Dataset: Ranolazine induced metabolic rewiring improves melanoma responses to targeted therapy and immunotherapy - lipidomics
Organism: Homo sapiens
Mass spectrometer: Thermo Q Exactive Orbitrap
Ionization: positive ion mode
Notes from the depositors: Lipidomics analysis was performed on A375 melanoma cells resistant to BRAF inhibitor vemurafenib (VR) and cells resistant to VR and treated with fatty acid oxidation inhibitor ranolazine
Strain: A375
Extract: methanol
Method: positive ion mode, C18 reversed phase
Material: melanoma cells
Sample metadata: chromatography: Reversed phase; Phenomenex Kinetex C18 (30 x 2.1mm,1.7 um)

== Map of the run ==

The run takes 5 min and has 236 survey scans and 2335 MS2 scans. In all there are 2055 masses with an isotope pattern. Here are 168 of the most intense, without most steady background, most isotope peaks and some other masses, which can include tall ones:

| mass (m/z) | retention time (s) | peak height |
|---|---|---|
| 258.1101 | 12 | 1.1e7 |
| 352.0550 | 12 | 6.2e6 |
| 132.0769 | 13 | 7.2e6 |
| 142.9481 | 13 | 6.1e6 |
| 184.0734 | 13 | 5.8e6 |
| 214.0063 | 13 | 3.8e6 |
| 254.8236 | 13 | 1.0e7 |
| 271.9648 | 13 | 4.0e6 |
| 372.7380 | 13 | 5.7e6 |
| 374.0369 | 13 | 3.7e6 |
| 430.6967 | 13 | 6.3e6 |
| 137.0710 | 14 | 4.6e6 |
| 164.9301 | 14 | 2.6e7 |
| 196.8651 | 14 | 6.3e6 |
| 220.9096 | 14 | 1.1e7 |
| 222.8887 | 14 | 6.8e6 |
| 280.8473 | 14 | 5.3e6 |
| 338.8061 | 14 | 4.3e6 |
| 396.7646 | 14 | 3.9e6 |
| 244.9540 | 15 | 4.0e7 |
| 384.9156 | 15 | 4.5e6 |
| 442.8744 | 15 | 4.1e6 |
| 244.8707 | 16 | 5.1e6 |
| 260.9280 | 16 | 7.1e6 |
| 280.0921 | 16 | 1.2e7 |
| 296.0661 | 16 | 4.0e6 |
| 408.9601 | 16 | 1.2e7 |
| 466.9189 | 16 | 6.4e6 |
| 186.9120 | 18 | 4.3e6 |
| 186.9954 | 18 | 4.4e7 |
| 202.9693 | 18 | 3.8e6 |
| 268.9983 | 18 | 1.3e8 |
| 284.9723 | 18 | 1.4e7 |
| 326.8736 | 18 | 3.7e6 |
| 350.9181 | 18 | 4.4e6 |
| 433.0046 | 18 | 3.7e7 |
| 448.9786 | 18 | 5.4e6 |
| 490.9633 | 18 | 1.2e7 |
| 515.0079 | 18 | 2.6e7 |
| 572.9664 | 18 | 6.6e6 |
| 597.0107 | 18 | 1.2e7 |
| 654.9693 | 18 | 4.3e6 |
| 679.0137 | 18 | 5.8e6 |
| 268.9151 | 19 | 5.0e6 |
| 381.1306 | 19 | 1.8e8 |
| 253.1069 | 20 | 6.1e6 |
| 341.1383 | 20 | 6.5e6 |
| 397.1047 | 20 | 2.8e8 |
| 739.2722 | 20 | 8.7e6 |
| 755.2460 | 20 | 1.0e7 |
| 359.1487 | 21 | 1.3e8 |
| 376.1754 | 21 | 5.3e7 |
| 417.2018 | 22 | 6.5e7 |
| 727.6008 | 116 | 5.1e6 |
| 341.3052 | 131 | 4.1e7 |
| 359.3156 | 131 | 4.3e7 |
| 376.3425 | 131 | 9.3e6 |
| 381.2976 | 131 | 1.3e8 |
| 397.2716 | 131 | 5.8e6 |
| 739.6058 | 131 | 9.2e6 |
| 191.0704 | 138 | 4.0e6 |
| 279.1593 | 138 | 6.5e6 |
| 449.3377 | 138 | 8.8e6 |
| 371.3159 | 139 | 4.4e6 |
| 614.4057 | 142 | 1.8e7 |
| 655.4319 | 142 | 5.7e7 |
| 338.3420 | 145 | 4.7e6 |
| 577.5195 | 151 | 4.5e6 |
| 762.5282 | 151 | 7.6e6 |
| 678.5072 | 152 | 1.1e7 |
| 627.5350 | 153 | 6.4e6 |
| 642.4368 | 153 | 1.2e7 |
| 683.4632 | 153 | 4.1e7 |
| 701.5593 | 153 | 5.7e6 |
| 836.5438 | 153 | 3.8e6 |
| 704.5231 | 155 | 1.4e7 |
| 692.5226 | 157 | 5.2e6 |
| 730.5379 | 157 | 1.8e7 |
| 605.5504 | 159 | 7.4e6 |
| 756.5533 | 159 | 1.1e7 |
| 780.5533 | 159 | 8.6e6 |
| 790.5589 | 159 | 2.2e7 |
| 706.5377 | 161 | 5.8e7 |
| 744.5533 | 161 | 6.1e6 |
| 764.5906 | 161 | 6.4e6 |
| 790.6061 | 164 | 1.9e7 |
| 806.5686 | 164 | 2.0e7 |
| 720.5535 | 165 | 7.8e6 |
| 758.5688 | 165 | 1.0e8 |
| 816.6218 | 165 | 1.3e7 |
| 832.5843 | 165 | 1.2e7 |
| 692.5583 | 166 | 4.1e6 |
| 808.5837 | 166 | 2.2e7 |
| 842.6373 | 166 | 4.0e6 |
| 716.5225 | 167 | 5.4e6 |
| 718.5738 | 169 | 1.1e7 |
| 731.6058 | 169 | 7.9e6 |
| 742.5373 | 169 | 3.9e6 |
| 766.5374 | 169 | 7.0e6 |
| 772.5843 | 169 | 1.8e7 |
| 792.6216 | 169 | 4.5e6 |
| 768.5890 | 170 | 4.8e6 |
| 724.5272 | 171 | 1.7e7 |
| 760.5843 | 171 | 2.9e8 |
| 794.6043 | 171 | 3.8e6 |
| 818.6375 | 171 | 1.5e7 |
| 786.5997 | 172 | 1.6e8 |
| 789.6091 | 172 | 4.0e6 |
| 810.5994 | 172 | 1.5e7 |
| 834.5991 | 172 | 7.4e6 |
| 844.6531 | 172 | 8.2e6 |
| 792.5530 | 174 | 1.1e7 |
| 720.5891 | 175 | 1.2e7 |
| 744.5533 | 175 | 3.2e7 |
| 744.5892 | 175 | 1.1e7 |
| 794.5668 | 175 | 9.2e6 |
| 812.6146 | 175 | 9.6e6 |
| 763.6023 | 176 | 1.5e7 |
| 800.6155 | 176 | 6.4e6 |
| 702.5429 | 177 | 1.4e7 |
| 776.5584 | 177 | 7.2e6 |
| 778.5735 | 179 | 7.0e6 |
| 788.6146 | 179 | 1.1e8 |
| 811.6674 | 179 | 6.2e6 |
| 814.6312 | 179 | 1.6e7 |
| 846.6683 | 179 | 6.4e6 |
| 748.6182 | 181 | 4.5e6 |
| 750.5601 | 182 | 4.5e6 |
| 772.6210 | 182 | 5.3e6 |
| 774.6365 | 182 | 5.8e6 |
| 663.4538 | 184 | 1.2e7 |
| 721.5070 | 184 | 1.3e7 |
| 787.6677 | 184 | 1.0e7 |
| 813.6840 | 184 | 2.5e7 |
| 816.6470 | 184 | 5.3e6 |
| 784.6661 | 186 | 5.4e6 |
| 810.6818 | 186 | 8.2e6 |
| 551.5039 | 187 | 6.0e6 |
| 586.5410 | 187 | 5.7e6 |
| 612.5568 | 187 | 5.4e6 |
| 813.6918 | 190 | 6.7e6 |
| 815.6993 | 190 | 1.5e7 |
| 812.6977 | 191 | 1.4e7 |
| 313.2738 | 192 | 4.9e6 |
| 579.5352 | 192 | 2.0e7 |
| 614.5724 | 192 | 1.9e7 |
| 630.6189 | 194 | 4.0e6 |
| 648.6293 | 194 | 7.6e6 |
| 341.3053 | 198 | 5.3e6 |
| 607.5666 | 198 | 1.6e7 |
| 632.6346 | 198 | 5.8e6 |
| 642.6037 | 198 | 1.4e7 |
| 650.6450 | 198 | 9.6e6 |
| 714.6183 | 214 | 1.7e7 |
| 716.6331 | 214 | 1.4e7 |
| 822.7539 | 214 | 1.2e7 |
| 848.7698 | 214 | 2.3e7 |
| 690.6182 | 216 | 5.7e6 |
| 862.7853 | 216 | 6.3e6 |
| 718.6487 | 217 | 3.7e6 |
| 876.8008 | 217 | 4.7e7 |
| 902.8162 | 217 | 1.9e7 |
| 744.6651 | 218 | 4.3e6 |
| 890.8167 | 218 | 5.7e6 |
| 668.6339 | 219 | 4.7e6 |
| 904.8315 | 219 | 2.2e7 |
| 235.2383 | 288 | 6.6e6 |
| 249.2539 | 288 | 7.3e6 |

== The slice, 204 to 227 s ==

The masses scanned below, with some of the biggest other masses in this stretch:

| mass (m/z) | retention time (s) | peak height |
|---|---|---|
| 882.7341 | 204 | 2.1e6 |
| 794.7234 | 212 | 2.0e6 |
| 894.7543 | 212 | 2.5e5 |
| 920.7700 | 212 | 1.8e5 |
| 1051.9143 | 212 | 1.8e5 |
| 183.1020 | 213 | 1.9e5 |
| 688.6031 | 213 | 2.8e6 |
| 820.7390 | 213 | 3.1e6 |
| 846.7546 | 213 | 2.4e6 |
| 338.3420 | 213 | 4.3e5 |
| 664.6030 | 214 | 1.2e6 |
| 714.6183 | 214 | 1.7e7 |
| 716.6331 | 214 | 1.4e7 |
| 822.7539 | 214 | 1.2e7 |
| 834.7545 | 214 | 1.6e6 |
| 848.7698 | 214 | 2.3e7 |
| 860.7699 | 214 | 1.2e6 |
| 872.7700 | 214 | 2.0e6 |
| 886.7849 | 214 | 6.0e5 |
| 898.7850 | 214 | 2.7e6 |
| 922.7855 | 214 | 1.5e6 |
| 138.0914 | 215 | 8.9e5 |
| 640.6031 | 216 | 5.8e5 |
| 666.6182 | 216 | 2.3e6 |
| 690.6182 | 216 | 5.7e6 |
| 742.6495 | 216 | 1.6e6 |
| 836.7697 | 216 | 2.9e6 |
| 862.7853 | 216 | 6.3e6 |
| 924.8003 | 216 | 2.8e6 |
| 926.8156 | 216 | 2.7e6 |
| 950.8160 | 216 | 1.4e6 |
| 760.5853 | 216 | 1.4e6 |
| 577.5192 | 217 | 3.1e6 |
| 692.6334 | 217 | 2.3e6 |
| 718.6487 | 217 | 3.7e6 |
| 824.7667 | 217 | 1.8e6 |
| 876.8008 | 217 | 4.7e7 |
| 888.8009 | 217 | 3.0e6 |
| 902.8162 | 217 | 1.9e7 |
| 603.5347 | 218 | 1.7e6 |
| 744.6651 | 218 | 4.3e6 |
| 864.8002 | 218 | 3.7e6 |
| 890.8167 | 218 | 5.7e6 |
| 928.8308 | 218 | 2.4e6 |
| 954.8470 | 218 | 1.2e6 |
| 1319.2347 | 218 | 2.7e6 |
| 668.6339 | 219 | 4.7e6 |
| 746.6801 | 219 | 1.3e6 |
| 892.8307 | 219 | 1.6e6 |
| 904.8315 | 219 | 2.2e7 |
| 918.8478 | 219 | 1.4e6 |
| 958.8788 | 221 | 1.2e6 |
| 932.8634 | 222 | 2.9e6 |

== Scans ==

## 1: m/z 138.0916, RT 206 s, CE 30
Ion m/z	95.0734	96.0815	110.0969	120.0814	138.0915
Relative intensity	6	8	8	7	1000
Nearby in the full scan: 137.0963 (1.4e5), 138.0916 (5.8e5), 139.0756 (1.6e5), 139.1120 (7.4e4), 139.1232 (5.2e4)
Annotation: Likely formula C8H11NO ([M+H]+, ion C8H12NO+).
Assigned peaks: m/z 138.0915 C8H12NO+ (precursor) | m/z 120.0814 C8H10N+ (H2O lost) | m/z 110.0969 C7H12N+ (CO lost) | m/z 96.0815 C6H10N+ (C2H2O lost)

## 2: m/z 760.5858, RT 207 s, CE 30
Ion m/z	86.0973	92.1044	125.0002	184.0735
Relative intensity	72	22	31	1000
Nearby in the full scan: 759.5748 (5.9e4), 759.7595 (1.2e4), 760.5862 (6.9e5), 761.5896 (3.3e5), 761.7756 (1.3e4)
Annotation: PC 34:1, C42H82NO8P, [M+H]+; phosphatidylcholine by its class-specific fragments.
Assigned peaks: m/z 184.0735 C5H15NO4P+ | m/z 86.0973 C5H12N+

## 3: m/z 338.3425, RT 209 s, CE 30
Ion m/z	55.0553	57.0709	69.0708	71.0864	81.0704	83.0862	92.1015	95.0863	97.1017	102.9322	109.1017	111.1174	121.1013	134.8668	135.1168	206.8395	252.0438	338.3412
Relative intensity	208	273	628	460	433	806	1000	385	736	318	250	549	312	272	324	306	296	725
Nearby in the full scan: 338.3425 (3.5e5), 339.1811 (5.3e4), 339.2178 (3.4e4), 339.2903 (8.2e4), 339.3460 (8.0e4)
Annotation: Fragments with one fitting formula: 121.1013 C9H13+, 111.1174 C8H15+, 109.1017 C8H13+, 97.1017 C7H13+, 95.0863 C7H11+, 83.0862 C6H11+, 81.0704 C6H9+, 71.0864 C5H11+, 69.0708 C5H9+. No confident formula. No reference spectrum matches.

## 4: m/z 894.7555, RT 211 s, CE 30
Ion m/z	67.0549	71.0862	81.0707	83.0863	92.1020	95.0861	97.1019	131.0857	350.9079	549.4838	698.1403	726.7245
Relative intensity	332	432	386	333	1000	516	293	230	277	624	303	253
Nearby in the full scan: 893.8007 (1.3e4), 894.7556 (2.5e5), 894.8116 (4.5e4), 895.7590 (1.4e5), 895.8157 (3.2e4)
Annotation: Ion formula probably C57H100NO6+.
Assigned peaks: m/z 131.0857 C10H11+ | m/z 97.1019 C7H13+ | m/z 95.0861 C7H11+ | m/z 83.0863 C6H11+ | m/z 81.0707 C6H9+ | m/z 71.0862 C5H11+ | m/z 67.0549 C5H7+

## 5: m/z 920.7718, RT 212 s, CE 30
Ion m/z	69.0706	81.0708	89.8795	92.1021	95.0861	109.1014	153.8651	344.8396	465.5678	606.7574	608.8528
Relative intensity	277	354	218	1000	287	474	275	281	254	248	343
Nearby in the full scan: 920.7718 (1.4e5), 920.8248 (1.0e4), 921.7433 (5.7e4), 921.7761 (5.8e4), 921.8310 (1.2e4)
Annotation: Composition C59H102NO6+; not identified further. A better scan would help confirm this. Some main peaks are unassigned, so the spectrum may be mixed.

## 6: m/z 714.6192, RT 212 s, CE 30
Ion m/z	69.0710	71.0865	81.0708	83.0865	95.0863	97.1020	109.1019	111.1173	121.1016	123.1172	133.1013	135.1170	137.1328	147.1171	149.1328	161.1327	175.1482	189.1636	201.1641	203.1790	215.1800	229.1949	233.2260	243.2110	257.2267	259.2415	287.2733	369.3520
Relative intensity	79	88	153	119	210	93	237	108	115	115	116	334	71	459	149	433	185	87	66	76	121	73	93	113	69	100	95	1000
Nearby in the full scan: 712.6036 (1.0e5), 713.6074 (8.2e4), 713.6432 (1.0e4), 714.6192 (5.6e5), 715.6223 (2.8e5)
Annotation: [M+NH4]+ of CE 22:6, C49H76O2 (rule-based lipid annotation).
Assigned peaks: m/z 215.1800 C16H23+ | m/z 201.1641 C15H21+ | m/z 175.1482 C13H19+ | m/z 161.1327 C12H17+ | m/z 149.1328 C11H17+ | m/z 147.1171 C11H15+ | m/z 137.1328 C10H17+ | m/z 135.1170 C10H15+ | m/z 133.1013 C10H13+ | m/z 123.1172 C9H15+ | m/z 121.1016 C9H13+ | m/z 111.1173 C8H15+ | m/z 109.1019 C8H13+ | m/z 97.1020 C7H13+ | m/z 95.0863 C7H11+ | m/z 83.0865 C6H11+ | m/z 81.0708 C6H9+ | m/z 71.0865 C5H11+ | m/z 69.0710 C5H9+

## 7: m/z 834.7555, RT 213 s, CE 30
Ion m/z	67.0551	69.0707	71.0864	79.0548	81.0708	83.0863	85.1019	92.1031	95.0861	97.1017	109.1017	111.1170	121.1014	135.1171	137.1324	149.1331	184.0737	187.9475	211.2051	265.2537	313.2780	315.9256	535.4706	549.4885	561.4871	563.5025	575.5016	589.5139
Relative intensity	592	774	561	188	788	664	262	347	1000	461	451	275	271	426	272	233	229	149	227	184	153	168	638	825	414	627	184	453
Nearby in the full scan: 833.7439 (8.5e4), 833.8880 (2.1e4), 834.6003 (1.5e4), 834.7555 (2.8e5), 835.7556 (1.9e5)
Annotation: Likely formula C52H96O6 ([M+NH4]+, ion C52H100NO6+).
Assigned peaks: m/z 313.2780 C22H35N+• | m/z 265.2537 C18H33O+ | m/z 149.1331 C11H17+ | m/z 137.1324 C10H17+ | m/z 135.1171 C10H15+ | m/z 121.1014 C9H13+ | m/z 111.1170 C8H15+ | m/z 109.1017 C8H13+ | m/z 97.1017 C7H13+ | m/z 95.0861 C7H11+ | m/z 85.1019 C6H13+ | m/z 83.0863 C6H11+ | m/z 81.0708 C6H9+ | m/z 79.0548 C6H7+ | m/z 71.0864 C5H11+ | m/z 69.0707 C5H9+ | m/z 67.0551 C5H7+

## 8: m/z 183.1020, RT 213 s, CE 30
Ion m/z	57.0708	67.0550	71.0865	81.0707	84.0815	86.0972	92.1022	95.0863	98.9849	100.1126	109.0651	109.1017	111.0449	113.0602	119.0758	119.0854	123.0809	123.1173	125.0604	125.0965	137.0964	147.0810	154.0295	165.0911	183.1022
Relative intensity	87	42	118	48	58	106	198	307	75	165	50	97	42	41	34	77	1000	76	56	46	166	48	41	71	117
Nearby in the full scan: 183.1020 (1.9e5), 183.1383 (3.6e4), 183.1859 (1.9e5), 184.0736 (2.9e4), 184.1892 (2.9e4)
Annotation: Precursor loses C2H4O2 to 123.0809. Fragments with one fitting formula: 125.0604 C7H9O2+, 123.1173 C9H15+, 123.0809 C8H11O+, 109.1017 C8H13+, 109.0651 C7H9O+, 95.0863 C7H11+, 71.0865 C5H11+, 57.0708 C4H9+. No confident formula. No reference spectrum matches. The spectrum may be mixed.

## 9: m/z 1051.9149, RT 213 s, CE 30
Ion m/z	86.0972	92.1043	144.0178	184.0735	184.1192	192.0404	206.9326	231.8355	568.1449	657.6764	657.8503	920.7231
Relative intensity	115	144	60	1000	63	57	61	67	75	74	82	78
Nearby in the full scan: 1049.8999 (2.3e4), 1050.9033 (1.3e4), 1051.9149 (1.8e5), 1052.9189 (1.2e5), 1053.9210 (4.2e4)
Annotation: Ion formula probably C63H124N2O7P+.
Assigned peaks: m/z 184.0735 C5H15NO4P+ | m/z 86.0972 C5H12N+

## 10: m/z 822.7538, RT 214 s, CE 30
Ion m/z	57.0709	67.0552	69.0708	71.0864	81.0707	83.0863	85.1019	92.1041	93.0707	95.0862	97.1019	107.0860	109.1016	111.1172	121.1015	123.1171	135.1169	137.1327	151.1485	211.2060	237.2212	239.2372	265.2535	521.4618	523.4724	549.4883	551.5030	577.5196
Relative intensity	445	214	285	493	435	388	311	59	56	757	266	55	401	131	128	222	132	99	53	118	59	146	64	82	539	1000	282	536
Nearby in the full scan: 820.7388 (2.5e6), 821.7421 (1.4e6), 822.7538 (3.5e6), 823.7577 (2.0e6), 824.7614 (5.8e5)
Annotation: Lipid: TG 48:1 (C51H96O6, [M+NH4]+).
Assigned peaks: m/z 265.2535 C18H33O+ | m/z 211.2060 C14H27O+ | m/z 151.1485 C11H19+ | m/z 137.1327 C10H17+ | m/z 135.1169 C10H15+ | m/z 123.1171 C9H15+ | m/z 121.1015 C9H13+ | m/z 111.1172 C8H15+ | m/z 109.1016 C8H13+ | m/z 107.0860 C8H11+ | m/z 97.1019 C7H13+ | m/z 95.0862 C7H11+ | m/z 93.0707 C7H9+ | m/z 85.1019 C6H13+ | m/z 83.0863 C6H11+ | m/z 81.0707 C6H9+ | m/z 71.0864 C5H11+ | m/z 69.0708 C5H9+ | m/z 67.0552 C5H7+ | m/z 57.0709 C4H9+

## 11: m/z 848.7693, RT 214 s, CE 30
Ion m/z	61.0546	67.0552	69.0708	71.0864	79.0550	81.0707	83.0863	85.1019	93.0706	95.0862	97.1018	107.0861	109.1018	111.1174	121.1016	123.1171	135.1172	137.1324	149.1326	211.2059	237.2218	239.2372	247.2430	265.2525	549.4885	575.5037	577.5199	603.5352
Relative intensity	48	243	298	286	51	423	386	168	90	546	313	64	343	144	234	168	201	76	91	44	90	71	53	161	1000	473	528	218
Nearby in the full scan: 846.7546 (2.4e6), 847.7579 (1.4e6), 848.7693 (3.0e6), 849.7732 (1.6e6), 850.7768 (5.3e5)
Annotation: Lipid: TG 50:2 (C53H98O6, [M+NH4]+).
Assigned peaks: m/z 577.5199 C37H69O4+ | m/z 247.2430 C18H31+ | m/z 237.2218 C16H29O+ | m/z 211.2059 C14H27O+ | m/z 149.1326 C11H17+ | m/z 137.1324 C10H17+ | m/z 135.1172 C10H15+ | m/z 123.1171 C9H15+ | m/z 121.1016 C9H13+ | m/z 111.1174 C8H15+ | m/z 109.1018 C8H13+ | m/z 107.0861 C8H11+ | m/z 97.1018 C7H13+ | m/z 95.0862 C7H11+ | m/z 93.0706 C7H9+ | m/z 85.1019 C6H13+ | m/z 83.0863 C6H11+ | m/z 81.0707 C6H9+ | m/z 79.0550 C6H7+ | m/z 71.0864 C5H11+ | m/z 69.0708 C5H9+ | m/z 67.0552 C5H7+

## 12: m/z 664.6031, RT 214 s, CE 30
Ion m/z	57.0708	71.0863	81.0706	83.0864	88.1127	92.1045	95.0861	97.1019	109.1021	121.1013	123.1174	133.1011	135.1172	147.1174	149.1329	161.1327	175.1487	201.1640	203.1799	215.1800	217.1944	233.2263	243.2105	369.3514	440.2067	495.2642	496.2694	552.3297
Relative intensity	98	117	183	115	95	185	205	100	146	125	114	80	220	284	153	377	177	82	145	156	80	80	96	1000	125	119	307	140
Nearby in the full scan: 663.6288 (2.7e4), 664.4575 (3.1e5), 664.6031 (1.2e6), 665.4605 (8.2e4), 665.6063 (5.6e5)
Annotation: cholesteryl ester; CE 18:3; C45H74O2; [M+NH4]+.
Assigned peaks: m/z 215.1800 C16H23+ | m/z 203.1799 C15H23+ | m/z 201.1640 C15H21+ | m/z 175.1487 C13H19+ | m/z 161.1327 C12H17+ | m/z 149.1329 C11H17+ | m/z 147.1174 C11H15+ | m/z 135.1172 C10H15+ | m/z 133.1011 C10H13+ | m/z 123.1174 C9H15+ | m/z 121.1013 C9H13+ | m/z 109.1021 C8H13+ | m/z 97.1019 C7H13+ | m/z 95.0861 C7H11+ | m/z 88.1127 C5H14N+ | m/z 83.0864 C6H11+ | m/z 81.0706 C6H9+ | m/z 71.0863 C5H11+ | m/z 57.0708 C4H9+

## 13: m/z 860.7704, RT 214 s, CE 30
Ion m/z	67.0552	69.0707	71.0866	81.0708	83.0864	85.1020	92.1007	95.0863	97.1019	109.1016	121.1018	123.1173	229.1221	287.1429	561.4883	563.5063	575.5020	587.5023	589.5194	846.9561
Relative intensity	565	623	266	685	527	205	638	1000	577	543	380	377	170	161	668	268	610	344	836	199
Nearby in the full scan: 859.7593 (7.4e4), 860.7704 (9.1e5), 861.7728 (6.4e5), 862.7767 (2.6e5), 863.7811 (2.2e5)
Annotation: Likely formula C54H98O6 ([M+NH4]+, ion C54H102NO6+). Class: Glycerolipids.
Assigned peaks: m/z 563.5063 C36H67O4+ | m/z 123.1173 C9H15+ | m/z 121.1018 C9H13+ | m/z 109.1016 C8H13+ | m/z 97.1019 C7H13+ | m/z 95.0863 C7H11+ | m/z 85.1020 C6H13+ | m/z 83.0864 C6H11+ | m/z 81.0708 C6H9+ | m/z 71.0866 C5H11+ | m/z 69.0707 C5H9+ | m/z 67.0552 C5H7+

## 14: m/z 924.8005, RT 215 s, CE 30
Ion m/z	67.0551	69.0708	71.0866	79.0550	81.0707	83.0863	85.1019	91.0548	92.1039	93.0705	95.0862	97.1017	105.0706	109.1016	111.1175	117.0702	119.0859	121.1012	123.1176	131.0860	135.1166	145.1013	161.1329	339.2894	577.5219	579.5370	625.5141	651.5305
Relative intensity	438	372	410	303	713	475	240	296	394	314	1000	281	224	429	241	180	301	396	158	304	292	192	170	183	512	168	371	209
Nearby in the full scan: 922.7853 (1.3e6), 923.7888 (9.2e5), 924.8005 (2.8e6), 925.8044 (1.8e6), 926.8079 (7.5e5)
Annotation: Ion formula probably C59H106NO6+.
Assigned peaks: m/z 579.5370 C37H71O4+ | m/z 577.5219 C37H69O4+ | m/z 161.1329 C12H17+ | m/z 145.1013 C11H13+ | m/z 135.1166 C10H15+ | m/z 131.0860 C10H11+ | m/z 123.1176 C9H15+ | m/z 121.1012 C9H13+ | m/z 119.0859 C9H11+ | m/z 117.0702 C9H9+ | m/z 111.1175 C8H15+ | m/z 109.1016 C8H13+ | m/z 105.0706 C8H9+ | m/z 97.1017 C7H13+ | m/z 95.0862 C7H11+ | m/z 93.0705 C7H9+ | m/z 91.0548 C7H7+ | m/z 85.1019 C6H13+ | m/z 83.0863 C6H11+ | m/z 81.0707 C6H9+ | m/z 79.0550 C6H7+ | m/z 71.0866 C5H11+ | m/z 69.0708 C5H9+ | m/z 67.0551 C5H7+

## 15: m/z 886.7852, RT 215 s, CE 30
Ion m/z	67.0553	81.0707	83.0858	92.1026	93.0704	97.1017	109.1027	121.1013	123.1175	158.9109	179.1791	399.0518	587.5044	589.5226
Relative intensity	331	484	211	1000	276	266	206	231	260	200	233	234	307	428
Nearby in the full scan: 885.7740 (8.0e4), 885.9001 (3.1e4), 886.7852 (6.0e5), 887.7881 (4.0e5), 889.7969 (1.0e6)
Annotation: Composition C56H104NO6+; not identified further.
Assigned peaks: m/z 589.5226 C38H69O4+ | m/z 587.5044 C38H67O4+ | m/z 123.1175 C9H15+ | m/z 121.1013 C9H13+ | m/z 109.1027 C8H13+ | m/z 97.1017 C7H13+ | m/z 93.0704 C7H9+ | m/z 83.0858 C6H11+ | m/z 81.0707 C6H9+ | m/z 67.0553 C5H7+

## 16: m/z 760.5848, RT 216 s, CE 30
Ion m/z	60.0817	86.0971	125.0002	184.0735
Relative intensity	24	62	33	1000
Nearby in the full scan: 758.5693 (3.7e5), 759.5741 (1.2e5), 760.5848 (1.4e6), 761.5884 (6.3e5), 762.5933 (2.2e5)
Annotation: Level 3: PC 34:1 | C42H82NO8P | [M+H]+. Sum composition; the individual chains are not resolved.
Assigned peaks: m/z 184.0735 C5H15NO4P+ | m/z 86.0971 C5H12N+

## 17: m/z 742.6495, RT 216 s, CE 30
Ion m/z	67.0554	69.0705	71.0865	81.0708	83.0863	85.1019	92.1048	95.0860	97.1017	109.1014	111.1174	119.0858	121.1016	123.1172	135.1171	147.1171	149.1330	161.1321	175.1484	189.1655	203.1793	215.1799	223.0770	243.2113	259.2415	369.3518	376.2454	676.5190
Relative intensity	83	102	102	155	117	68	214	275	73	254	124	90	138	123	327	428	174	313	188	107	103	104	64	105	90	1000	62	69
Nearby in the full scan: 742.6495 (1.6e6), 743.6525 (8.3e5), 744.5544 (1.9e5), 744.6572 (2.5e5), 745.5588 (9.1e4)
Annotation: CE 24:6, C51H80O2, [M+NH4]+; cholesteryl ester by its class-specific fragments.
Assigned peaks: m/z 243.2113 C18H27+ | m/z 223.0770 C15H11O2+ | m/z 215.1799 C16H23+ | m/z 189.1655 C14H21+ | m/z 175.1484 C13H19+ | m/z 149.1330 C11H17+ | m/z 147.1171 C11H15+ | m/z 135.1171 C10H15+ | m/z 123.1172 C9H15+ | m/z 121.1016 C9H13+ | m/z 119.0858 C9H11+ | m/z 111.1174 C8H15+ | m/z 109.1014 C8H13+ | m/z 97.1017 C7H13+ | m/z 95.0860 C7H11+ | m/z 85.1019 C6H13+ | m/z 83.0863 C6H11+ | m/z 81.0708 C6H9+ | m/z 71.0865 C5H11+ | m/z 69.0705 C5H9+ | m/z 67.0554 C5H7+

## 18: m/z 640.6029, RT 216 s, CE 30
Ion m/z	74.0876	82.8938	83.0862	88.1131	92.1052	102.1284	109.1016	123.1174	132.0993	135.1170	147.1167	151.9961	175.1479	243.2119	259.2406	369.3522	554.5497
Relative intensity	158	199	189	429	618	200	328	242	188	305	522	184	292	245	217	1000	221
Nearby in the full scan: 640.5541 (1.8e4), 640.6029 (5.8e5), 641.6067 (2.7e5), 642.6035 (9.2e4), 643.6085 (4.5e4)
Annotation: Composition C43H78NO2+; not identified further. Class: Steroids and steroid derivatives.
Assigned peaks: m/z 369.3522 C27H45+ | m/z 243.2119 C18H27+ | m/z 147.1167 C11H15+ | m/z 135.1170 C10H15+ | m/z 123.1174 C9H15+ | m/z 109.1016 C8H13+ | m/z 83.0862 C6H11+

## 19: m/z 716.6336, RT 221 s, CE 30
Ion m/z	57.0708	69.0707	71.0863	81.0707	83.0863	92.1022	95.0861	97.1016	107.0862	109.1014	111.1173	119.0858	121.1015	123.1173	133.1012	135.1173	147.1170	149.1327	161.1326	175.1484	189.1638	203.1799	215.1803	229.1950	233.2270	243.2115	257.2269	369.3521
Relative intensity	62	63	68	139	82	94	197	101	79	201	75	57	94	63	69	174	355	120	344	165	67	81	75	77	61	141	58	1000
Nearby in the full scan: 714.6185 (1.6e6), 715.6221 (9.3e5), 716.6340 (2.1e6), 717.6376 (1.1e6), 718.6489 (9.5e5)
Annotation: Lipid: CE 22:5 (C49H78O2, [M+NH4]+). The chain is known only by its carbons and double bonds.
Assigned peaks: m/z 369.3521 C27H45+ | m/z 257.2269 C19H29+ | m/z 243.2115 C18H27+ | m/z 233.2270 C17H29+ | m/z 215.1803 C16H23+ | m/z 203.1799 C15H23+ | m/z 175.1484 C13H19+ | m/z 161.1326 C12H17+ | m/z 149.1327 C11H17+ | m/z 147.1170 C11H15+ | m/z 135.1173 C10H15+ | m/z 133.1012 C10H13+ | m/z 123.1173 C9H15+ | m/z 121.1015 C9H13+ | m/z 119.0858 C9H11+ | m/z 111.1173 C8H15+ | m/z 109.1014 C8H13+ | m/z 107.0862 C8H11+ | m/z 97.1016 C7H13+ | m/z 95.0861 C7H11+ | m/z 83.0863 C6H11+ | m/z 81.0707 C6H9+ | m/z 71.0863 C5H11+ | m/z 69.0707 C5H9+ | m/z 57.0708 C4H9+

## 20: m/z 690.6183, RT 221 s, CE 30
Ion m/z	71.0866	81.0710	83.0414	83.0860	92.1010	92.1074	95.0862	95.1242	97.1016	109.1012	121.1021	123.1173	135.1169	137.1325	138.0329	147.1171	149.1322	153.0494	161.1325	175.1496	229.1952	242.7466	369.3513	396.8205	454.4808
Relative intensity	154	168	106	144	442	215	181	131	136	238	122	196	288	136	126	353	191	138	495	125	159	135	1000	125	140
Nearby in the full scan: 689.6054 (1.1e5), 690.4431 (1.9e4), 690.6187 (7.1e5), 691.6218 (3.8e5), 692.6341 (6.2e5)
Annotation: Composition C47H80NO2+; not identified further. A better scan would help confirm this.

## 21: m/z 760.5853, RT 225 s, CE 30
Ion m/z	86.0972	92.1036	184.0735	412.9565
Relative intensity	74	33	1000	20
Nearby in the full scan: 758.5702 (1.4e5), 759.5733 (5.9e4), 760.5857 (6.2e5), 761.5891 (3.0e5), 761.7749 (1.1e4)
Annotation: Fragments are those of a phosphatidylcholine. Mass fits PC 34:1, C42H82NO8P, as [M+H]+. Only the total of carbons and double bonds is known.
Assigned peaks: m/z 184.0735 C5H15NO4P+ | m/z 86.0972 C5H12N+

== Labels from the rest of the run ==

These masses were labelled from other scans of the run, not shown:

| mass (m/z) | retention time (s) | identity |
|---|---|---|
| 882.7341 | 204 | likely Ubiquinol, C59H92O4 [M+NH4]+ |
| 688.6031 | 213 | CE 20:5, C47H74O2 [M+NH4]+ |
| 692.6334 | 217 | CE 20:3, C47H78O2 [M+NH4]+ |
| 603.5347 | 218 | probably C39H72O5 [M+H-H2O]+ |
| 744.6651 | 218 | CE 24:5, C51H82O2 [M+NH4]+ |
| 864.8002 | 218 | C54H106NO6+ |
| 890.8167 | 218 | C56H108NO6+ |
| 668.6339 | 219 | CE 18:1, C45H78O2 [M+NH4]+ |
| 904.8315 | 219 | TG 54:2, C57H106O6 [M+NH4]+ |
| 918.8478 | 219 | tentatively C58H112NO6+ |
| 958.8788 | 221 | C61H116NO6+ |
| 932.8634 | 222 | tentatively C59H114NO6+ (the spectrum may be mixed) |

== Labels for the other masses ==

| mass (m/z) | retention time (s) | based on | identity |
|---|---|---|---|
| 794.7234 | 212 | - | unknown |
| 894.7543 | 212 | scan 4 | tentatively C57H100NO6+ |
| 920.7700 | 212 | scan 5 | probably C59H102NO6+ (the spectrum may be mixed) |
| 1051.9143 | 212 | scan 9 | tentatively C63H124N2O7P+ |
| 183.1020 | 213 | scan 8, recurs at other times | unknown (perhaps background, or a peak's tail) |
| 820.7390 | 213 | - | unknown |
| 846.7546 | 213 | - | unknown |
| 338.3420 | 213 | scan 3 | unknown |
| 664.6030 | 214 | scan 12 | CE 18:3, C45H74O2 [M+NH4]+ |
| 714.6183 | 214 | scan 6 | CE 22:6, C49H76O2 [M+NH4]+ |
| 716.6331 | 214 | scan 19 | CE 22:5, C49H78O2 [M+NH4]+ |
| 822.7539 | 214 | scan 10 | TG 48:1, C51H96O6 [M+NH4]+ |
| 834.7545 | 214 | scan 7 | probably C52H96O6 [M+NH4]+ |
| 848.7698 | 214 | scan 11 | TG 50:2, C53H98O6 [M+NH4]+ |
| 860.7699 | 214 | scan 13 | probably C54H98O6 [M+NH4]+ |
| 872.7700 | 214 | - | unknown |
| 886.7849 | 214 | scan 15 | C56H104NO6+ |
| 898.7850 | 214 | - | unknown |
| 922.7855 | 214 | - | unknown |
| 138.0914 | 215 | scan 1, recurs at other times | probably C8H11NO [M+H]+ (perhaps background, or a peak's tail) |
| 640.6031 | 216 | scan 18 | C43H78NO2+ |
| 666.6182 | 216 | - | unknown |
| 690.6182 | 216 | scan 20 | probably C47H80NO2+ |
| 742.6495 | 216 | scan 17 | CE 24:6, C51H80O2 [M+NH4]+ |
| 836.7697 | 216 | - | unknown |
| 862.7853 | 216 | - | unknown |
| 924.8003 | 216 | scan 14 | tentatively C59H106NO6+ |
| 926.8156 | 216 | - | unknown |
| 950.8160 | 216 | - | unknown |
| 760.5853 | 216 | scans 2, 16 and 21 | PC 34:1, C42H82NO8P [M+H]+ |
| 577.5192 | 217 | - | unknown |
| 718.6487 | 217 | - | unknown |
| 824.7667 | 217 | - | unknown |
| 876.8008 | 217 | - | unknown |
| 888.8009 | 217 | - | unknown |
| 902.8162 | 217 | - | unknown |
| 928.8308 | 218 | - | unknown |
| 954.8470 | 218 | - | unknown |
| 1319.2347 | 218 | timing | probably [2M+NH4]+ of the molecule that gives 668.6339 (CE 18:1) |
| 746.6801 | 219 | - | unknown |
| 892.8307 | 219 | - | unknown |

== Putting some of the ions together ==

- At 219 s, 2 masses probably come from one molecule, CE 18:1 (C45H78O2): 668.6339 [M+NH4]+ and 1319.2347 [2M+NH4]+.